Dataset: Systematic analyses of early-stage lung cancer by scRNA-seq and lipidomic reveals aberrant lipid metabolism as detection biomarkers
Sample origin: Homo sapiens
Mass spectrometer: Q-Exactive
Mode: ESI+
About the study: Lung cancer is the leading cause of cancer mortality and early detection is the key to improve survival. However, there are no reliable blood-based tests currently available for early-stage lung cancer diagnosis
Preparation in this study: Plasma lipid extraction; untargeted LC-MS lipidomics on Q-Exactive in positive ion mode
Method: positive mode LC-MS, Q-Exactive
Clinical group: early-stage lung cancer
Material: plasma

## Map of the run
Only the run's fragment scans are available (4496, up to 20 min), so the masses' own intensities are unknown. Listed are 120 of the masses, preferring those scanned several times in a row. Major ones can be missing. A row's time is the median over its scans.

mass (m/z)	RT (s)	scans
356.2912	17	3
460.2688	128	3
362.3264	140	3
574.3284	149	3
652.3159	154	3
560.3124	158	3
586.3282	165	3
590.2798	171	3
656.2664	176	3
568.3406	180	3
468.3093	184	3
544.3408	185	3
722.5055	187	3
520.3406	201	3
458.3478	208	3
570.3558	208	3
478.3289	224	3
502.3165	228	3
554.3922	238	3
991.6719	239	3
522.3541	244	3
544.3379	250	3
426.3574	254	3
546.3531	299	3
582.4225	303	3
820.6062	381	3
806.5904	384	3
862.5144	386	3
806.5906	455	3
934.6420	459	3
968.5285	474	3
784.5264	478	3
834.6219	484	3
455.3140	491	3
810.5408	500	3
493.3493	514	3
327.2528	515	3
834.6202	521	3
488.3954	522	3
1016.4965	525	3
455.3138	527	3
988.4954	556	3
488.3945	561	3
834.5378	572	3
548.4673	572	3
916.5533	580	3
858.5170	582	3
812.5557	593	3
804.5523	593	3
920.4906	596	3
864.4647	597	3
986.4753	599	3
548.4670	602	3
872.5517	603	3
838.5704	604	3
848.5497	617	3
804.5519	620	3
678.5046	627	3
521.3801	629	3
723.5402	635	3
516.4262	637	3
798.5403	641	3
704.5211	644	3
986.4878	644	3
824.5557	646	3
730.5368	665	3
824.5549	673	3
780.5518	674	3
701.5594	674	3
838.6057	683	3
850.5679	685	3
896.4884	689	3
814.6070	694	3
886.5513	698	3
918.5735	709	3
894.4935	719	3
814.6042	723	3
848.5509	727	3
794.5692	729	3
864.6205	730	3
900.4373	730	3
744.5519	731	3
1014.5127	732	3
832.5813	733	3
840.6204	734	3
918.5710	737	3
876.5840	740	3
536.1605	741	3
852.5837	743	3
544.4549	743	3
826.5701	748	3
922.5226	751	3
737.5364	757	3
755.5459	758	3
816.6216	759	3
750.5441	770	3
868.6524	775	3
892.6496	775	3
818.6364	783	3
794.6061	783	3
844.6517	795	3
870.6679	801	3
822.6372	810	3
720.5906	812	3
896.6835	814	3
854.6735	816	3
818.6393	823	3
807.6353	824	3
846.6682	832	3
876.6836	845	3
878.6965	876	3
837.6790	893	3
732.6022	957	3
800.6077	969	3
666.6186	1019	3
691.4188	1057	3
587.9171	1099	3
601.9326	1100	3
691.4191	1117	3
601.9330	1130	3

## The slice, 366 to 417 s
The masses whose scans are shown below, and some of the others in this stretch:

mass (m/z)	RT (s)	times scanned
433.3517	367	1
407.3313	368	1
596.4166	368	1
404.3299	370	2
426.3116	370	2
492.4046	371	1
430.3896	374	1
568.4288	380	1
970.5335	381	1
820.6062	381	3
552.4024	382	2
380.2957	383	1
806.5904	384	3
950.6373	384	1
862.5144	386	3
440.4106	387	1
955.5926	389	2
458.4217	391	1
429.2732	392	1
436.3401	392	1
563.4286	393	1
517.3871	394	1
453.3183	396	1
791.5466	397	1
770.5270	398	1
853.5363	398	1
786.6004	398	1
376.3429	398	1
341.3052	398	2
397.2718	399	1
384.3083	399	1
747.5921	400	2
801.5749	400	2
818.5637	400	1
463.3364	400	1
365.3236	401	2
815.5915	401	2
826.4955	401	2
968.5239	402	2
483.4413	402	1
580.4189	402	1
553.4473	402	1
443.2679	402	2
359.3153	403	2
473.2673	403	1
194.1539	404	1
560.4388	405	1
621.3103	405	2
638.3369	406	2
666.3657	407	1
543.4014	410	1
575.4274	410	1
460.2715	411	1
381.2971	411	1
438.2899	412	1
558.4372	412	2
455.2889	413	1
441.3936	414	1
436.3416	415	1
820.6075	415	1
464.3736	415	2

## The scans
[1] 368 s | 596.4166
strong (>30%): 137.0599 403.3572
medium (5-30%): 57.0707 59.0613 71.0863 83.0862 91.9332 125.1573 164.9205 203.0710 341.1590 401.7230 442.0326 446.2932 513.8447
Ion C33H58NO8+, likely [M+NH4]+ of C33H54O8; structure open. Estimated probability 0.93.
Annotated peaks:
  57.0707 C4H9+
  71.0863 C5H11+
  83.0862 C6H11+
  137.0599 C8H9O2+
  203.0710 C12H11O3+
  341.1590 C17H25O7+
  403.3572 C27H47O2+

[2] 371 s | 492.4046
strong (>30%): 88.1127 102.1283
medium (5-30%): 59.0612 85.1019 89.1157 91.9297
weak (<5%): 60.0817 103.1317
The ion is C30H54NO4+. Estimated probability 0.97.
Annotated peaks:
  85.1019 C6H13+

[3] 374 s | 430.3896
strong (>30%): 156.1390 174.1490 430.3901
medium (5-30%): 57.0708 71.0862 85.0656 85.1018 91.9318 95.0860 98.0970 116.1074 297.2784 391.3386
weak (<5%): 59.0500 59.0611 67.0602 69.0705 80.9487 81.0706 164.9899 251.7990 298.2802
Ion C25H52NO4+, likely [M+H]+ of C25H51NO4; structure open. Estimated probability 0.96. Class: Fatty Acyls.
Ranked candidates for C25H51NO4 [M+H]+:
  19% CCCCCCCCCCCCCCCC(=O)OC(C)CN(CC(C)O)CC(C)O (in silico)
  81% not listed
Annotated peaks:
  57.0708 C4H9+
  71.0862 C5H11+
  85.0656 C5H9O+
  85.1018 C6H13+
  95.0860 C7H11+
  98.0970 C6H12N+
  116.1074 C6H14NO+
  156.1390 C9H18NO+
  174.1490 C9H20NO2+
  297.2784 C19H37O2+
  430.3901 C25H52NO4+ precursor

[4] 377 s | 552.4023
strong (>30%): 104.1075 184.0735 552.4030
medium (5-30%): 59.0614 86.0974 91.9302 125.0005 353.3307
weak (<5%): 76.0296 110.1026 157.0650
Lipid: LPC 20:0 (C28H58NO7P, [M+H]+).
Annotated peaks:
  86.0974 C5H12N+
  104.1075 C5H14NO+
  125.0005 C2H6O4P+
  157.0650 C11H9O+
  184.0735 C5H15NO4P+
  552.4030 C28H59NO7P+ precursor

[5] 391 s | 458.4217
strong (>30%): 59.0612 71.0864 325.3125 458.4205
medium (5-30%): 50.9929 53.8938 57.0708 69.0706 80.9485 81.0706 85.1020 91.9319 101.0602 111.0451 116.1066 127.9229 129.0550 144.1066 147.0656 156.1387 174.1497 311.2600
The ion is C27H56NO4+. Estimated probability 0.97. Class: Fatty Acyls.
Ranked candidates for C27H55NO4 [M+H]+:
  12% CCCCCCCCCCCCCCCCCC(=O)OC(C)CN(CC(C)O)CC(C)O (in silico)
  88% not listed
Annotated peaks:
  57.0708 C4H9+
  69.0706 C5H9+
  71.0864 C5H11+
  81.0706 C6H9+
  85.1020 C6H13+
  101.0602 C5H9O2+
  111.0451 C6H7O2+
  116.1066 C6H14NO+
  129.0550 C6H9O3+
  147.0656 C6H11O4+
  156.1387 C9H18NO+
  174.1497 C9H20NO2+
  325.3125 C21H41O2+
  458.4205 C27H56NO4+ precursor

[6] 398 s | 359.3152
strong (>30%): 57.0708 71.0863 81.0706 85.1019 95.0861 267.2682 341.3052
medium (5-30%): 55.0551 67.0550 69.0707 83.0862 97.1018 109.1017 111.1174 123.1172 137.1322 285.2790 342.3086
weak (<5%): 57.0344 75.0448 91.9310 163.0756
MG 18:0, C21H42O4, [M+H]+ (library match).
Annotated peaks:
  55.0551 C4H7+
  57.0344 C3H5O+
  57.0708 C4H9+
  67.0550 C5H7+
  69.0707 C5H9+
  71.0863 C5H11+
  75.0448 C3H7O2+
  81.0706 C6H9+
  83.0862 C6H11+
  85.1019 C6H13+
  95.0861 C7H11+
  97.1018 C7H13+
  109.1017 C8H13+
  111.1174 C8H15+
  123.1172 C9H15+
  137.1322 C10H17+
  267.2682 C18H35O+ loss of C3H8O3
  285.2790 C18H37O2+ loss of C3H6O2
  341.3052 C21H41O3+ loss of H2O

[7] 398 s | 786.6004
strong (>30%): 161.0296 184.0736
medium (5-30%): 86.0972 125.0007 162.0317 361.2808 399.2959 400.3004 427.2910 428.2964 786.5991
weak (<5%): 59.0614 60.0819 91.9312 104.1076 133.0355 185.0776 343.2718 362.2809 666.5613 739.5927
phosphatidylcholine; PC 36:2; C44H84NO8P; [M+H]+.
Annotated peaks:
  86.0972 C5H12N+
  125.0007 C2H6O4P+
  184.0736 C5H15NO4P+
  786.5991 C44H85NO8P+ precursor

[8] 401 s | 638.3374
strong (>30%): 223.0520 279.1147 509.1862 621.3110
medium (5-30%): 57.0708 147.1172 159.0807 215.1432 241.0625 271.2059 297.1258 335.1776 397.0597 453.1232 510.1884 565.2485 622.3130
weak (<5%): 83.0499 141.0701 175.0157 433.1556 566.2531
Tentatively CC(C)(C)c1ccc(OP2OCC3(CO2)COP(=O)(Oc2ccc(C(C)(C)C)cc2C(C)(C)C)OC3)c(C(C)(C)C)c1 (C33H50O7P2, [M+NH4]+). Estimated probability 0.55.
Ranked candidates for C33H50O7P2 [M+NH4]+:
  55% CC(C)(C)c1ccc(OP2OCC3(CO2)COP(=O)(Oc2ccc(C(C)(C)C)cc2C(C)(C)C)OC3)c(C(C)(C)C)c1
  45% not listed
Annotated peaks:
  57.0708 C4H9+
  83.0499 C5H7O+
  141.0701 C11H9+
  147.1172 C11H15+
  159.0807 C11H11O+
  175.0157 C6H8O4P+
  215.1432 C15H19O+
  241.0625 C11H14O4P+
  271.2059 C19H27O+
  297.1258 C15H22O4P+
  397.0597 C17H19O7P2+
  453.1232 C21H27O7P2+
  509.1862 C25H35O7P2+
  565.2485 C29H43O7P2+ loss of C4H11N
  621.3110 C33H51O7P2+ loss of NH3

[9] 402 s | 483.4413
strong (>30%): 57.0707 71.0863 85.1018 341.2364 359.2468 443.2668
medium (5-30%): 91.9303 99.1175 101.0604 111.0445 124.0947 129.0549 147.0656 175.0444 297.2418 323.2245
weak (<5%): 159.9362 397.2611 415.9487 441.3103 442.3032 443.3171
Ion C30H59O4+, likely [M+H]+ of C30H58O4; structure open. Much of the strong signal is not assigned to this ion.

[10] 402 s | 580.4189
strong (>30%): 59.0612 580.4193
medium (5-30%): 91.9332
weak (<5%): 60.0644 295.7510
The ion is C31H59NNaO7+. Another ion of the same compound would help confirm this.

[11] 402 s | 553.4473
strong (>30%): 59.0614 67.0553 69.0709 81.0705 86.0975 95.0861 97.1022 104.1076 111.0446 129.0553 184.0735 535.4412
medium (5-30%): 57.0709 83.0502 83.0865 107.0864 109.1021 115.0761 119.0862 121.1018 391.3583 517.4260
Mass differences fit H2O to 535.4412, 2 H2O to 517.4260. Fragments with one fitting formula: 121.1018 C9H13+, 119.0862 C9H11+, 109.1021 C8H13+, 107.0864 C8H11+, 104.1076 C5H14NO+, 97.1022 C7H13+, 95.0861 C7H11+, 86.0975 C5H12N+, 83.0865 C6H11+, 81.0705 C6H9+, 69.0709 C5H9+, 67.0553 C5H7+, 59.0614 C2H7N2+, 57.0709 C4H9+. Possible markers: 104.1076 (choline). No formula scored well. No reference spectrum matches.

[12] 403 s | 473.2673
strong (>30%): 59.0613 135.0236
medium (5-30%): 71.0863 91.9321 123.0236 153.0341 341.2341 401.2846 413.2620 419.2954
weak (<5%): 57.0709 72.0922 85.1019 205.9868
Fragments with one fitting formula: 71.0863 C5H11+, 59.0613 C2H7N2+. Ranked ion formulas (unconfirmed): C23H41N2O6S+, score 0.09. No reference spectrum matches.

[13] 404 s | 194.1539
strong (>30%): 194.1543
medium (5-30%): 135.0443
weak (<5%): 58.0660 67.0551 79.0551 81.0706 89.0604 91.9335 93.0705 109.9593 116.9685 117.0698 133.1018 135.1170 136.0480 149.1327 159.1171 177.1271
Ion C12H20NO+, likely [M+H]+ of C12H19NO; structure open. Estimated probability 0.72.
Annotated peaks:
  58.0660 C3H8N+
  67.0551 C5H7+
  79.0551 C6H7+
  81.0706 C6H9+
  93.0705 C7H9+
  117.0698 C9H9+
  135.1170 C10H15+ loss of C2H5NO
  149.1327 C11H17+ loss of CH3NO
  159.1171 C12H15+ loss of H2O + NH3
  177.1271 C12H17O+ loss of NH3
  194.1543 C12H20NO+ precursor

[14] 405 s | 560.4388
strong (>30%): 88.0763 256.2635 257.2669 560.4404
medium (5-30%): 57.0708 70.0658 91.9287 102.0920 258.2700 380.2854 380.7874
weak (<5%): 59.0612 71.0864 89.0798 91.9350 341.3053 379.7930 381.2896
Fragments with one fitting formula: 88.0763 C4H10NO+, 70.0658 C4H8N+, 57.0708 C4H9+. Possible markers: 70.0658 (proline immonium). No formula scored well. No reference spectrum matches.

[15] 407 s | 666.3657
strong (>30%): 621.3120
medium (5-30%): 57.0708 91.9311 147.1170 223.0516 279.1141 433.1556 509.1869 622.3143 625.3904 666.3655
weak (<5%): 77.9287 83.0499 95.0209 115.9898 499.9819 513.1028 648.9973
Mass differences fit C2H7N to 621.3120. Fragments with one fitting formula: 57.0708 C4H9+. No formula scored well. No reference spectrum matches.

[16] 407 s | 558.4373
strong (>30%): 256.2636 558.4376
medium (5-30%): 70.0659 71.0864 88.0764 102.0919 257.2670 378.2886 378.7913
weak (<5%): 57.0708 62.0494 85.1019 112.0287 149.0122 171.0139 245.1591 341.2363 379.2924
The ion is C31H60NO7+. A better scan would help confirm this. Estimated probability 0.97.
Annotated peaks:
  57.0708 C4H9+
  71.0864 C5H11+
  256.2636 C16H34NO+
  378.2886 C19H40NO6+
  558.4376 C31H60NO7+ precursor

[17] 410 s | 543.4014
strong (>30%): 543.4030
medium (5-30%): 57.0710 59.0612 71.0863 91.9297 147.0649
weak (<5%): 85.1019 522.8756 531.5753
Tentative composition C32H56NaO5+. Another ion of the same compound would help confirm this.

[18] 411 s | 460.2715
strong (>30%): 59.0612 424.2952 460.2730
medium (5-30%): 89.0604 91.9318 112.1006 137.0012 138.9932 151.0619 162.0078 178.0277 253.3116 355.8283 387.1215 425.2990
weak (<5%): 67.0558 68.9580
Mass differences fit HCl to 424.2952. Fragments with one fitting formula: 89.0604 C4H9O2+, 59.0612 C2H7N2+. No formula scored well. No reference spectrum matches.

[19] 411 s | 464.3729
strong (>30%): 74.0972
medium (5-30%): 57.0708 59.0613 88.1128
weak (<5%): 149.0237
Tentative composition C28H50NO4+. A better scan would help confirm this. Estimated probability 0.81.
Annotated peaks:
  57.0708 C4H9+
  74.0972 C4H12N+
  88.1128 C5H14N+

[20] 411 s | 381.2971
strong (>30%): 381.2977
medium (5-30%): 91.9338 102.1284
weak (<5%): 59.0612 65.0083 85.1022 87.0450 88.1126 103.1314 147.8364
The ion is C21H42NaO4+. Another ion of the same compound would help confirm this.

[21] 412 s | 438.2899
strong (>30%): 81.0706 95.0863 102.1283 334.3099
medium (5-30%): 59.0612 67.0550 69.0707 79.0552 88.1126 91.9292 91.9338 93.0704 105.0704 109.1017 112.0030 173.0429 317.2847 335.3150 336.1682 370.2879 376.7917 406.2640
Fragments with one fitting formula: 112.0030 C4H2NO3+, 109.1017 C8H13+, 105.0704 C8H9+, 102.1283 C6H16N+, 95.0863 C7H11+, 93.0704 C7H9+, 88.1126 C5H14N+, 81.0706 C6H9+, 79.0552 C6H7+, 69.0707 C5H9+, 67.0550 C5H7+, 59.0612 C2H7N2+. No formula scored well. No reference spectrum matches.

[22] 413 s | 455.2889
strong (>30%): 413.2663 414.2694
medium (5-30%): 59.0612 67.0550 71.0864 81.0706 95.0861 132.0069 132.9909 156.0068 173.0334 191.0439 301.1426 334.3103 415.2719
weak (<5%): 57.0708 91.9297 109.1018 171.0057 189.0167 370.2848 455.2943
Fragments with one fitting formula: 95.0861 C7H11+, 81.0706 C6H9+, 71.0864 C5H11+, 67.0550 C5H7+, 59.0612 C2H7N2+. No formula scored well. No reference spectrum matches.

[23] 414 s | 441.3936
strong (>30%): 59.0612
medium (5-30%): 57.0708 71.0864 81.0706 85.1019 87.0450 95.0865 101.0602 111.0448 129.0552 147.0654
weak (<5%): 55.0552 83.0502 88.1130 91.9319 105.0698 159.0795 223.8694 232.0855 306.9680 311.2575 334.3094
Ion C27H53O4+, likely [M+H]+ of C27H52O4; structure open. Estimated probability 0.89.
Ranked candidates for C27H52O4 [M+H]+:
  14% CCCCCCCCCCCCCOC(=O)CCCCC(=O)OCCCCCCCC (in silico)
  86% not listed
Annotated peaks:
  55.0552 C4H7+
  57.0708 C4H9+
  71.0864 C5H11+
  81.0706 C6H9+
  85.1019 C6H13+
  87.0450 C4H7O2+
  95.0865 C7H11+
  101.0602 C5H9O2+
  111.0448 C6H7O2+
  129.0552 C6H9O3+
  147.0654 C6H11O4+
  311.2575 C19H35O3+

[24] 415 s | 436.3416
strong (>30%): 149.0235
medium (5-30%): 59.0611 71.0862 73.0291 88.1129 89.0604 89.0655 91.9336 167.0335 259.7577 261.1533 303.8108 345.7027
Ion C26H46NO4+, likely [M+NH4]+ of C26H42O4; structure open. Estimated probability 0.88.
Ranked candidates for C26H42O4 [M+NH4]+:
  11% Dinonyl phthalate, CCCCCCCCCOC(=O)c1ccccc1C(=O)OCCCCCCCCC
  5% Octyl decyl phthalate, CCCCCCCCCCOC(=O)c1ccccc1C(=O)OCCCCCCCC
  4% 1-O-heptyl 2-O-undecyl benzene-1,2-dicarboxylate, CCCCCCCCCCCOC(=O)c1ccccc1C(=O)OCCCCCCC
  3% bis(2-ethylheptyl) benzene-1,2-dicarboxylate, CCCCCC(CC)COC(=O)c1ccccc1C(=O)OCC(CC)CCCCC
  77% not listed
Annotated peaks:
  71.0862 C5H11+
  73.0291 C3H5O2+
  149.0235 C8H5O3+
  167.0335 C8H7O4+

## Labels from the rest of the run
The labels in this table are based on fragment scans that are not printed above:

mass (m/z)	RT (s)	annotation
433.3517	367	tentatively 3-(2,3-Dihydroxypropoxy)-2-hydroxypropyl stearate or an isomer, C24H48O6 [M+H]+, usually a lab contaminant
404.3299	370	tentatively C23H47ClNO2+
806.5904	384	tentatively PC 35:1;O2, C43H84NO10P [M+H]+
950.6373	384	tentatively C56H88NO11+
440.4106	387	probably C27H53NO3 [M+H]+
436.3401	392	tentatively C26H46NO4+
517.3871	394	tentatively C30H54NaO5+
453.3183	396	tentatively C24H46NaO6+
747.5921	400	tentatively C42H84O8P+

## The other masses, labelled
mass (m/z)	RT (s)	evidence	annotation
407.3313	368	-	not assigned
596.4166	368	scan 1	probably C33H54O8 [M+NH4]+
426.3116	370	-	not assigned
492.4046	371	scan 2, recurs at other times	C30H54NO4+ (perhaps background, or a peak's tail)
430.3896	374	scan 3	probably C25H51NO4 [M+H]+
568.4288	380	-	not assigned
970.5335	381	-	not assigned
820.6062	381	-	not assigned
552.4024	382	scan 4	LPC 20:0, C28H58NO7P [M+H]+
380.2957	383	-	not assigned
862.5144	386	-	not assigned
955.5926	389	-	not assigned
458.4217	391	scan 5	C27H56NO4+
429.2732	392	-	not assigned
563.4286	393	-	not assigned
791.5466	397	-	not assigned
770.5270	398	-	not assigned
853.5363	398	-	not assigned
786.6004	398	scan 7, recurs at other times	PC 36:2, C44H84NO8P [M+H]+ (perhaps background, or a peak's tail)
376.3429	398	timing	probably [M+NH4]+ of the molecule that gives 359.3153 (putatively MG 18:0)
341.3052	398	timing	probably [M+H-H2O]+ of the molecule that gives 359.3153 (putatively MG 18:0)
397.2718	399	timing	probably [M+K]+ of the molecule that gives 359.3153 (putatively MG 18:0)
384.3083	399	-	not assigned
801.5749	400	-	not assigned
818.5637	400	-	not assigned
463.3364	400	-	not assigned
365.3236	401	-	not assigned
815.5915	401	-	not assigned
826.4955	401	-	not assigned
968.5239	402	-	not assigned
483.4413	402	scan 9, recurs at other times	probably C30H58O4 [M+H]+ (the spectrum may be mixed) (perhaps background, or a peak's tail)
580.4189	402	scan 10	probably C31H59NNaO7+
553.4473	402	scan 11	not assigned
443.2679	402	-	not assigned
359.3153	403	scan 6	putatively MG 18:0, C21H42O4 [M+H]+
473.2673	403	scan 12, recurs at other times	not assigned (perhaps background, or a peak's tail)
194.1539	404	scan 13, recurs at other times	probably C12H19NO [M+H]+ (perhaps background, or a peak's tail)
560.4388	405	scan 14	not assigned
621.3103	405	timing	probably [M+H]+ of the molecule that gives 638.3369 (C33H50O7P2), usually a lab contaminant
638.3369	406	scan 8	tentatively CC(C)(C)c1ccc(OP2OCC3(CO2)COP(=O)(Oc2ccc(C(C)(C)C)cc2C(C)(C)C)OC3)c(C(C)(C)C)c1, C33H50O7P2 [M+NH4]+, usually a lab contaminant
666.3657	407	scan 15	not assigned
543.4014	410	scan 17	tentatively C32H56NaO5+
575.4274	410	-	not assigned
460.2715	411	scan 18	not assigned
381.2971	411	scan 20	probably C21H42NaO4+
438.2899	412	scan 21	not assigned
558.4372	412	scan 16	probably C31H60NO7+
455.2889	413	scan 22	not assigned
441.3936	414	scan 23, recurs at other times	probably C27H52O4 [M+H]+ (perhaps background, or a peak's tail)
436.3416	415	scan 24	probably C26H42O4 [M+NH4]+
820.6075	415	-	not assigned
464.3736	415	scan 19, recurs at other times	tentatively C28H50NO4+ (perhaps background, or a peak's tail)

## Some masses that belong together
- At 403 s, 4 masses probably come from one molecule, putatively MG 18:0 (C21H42O4): 359.3153 [M+H]+, 376.3429 [M+NH4]+, 397.2718 [M+K]+ and 341.3052 [M+H-H2O]+.
- At 406 s, 2 masses probably come from one molecule, tentatively CC(C)(C)c1ccc(OP2OCC3(CO2)COP(=O)(Oc2ccc(C(C)(C)C)cc2C(C)(C)C)OC3)c(C(C)(C)C)c1 (C33H50O7P2), usually a lab contaminant: 638.3369 [M+NH4]+ and 621.3103 [M+H]+.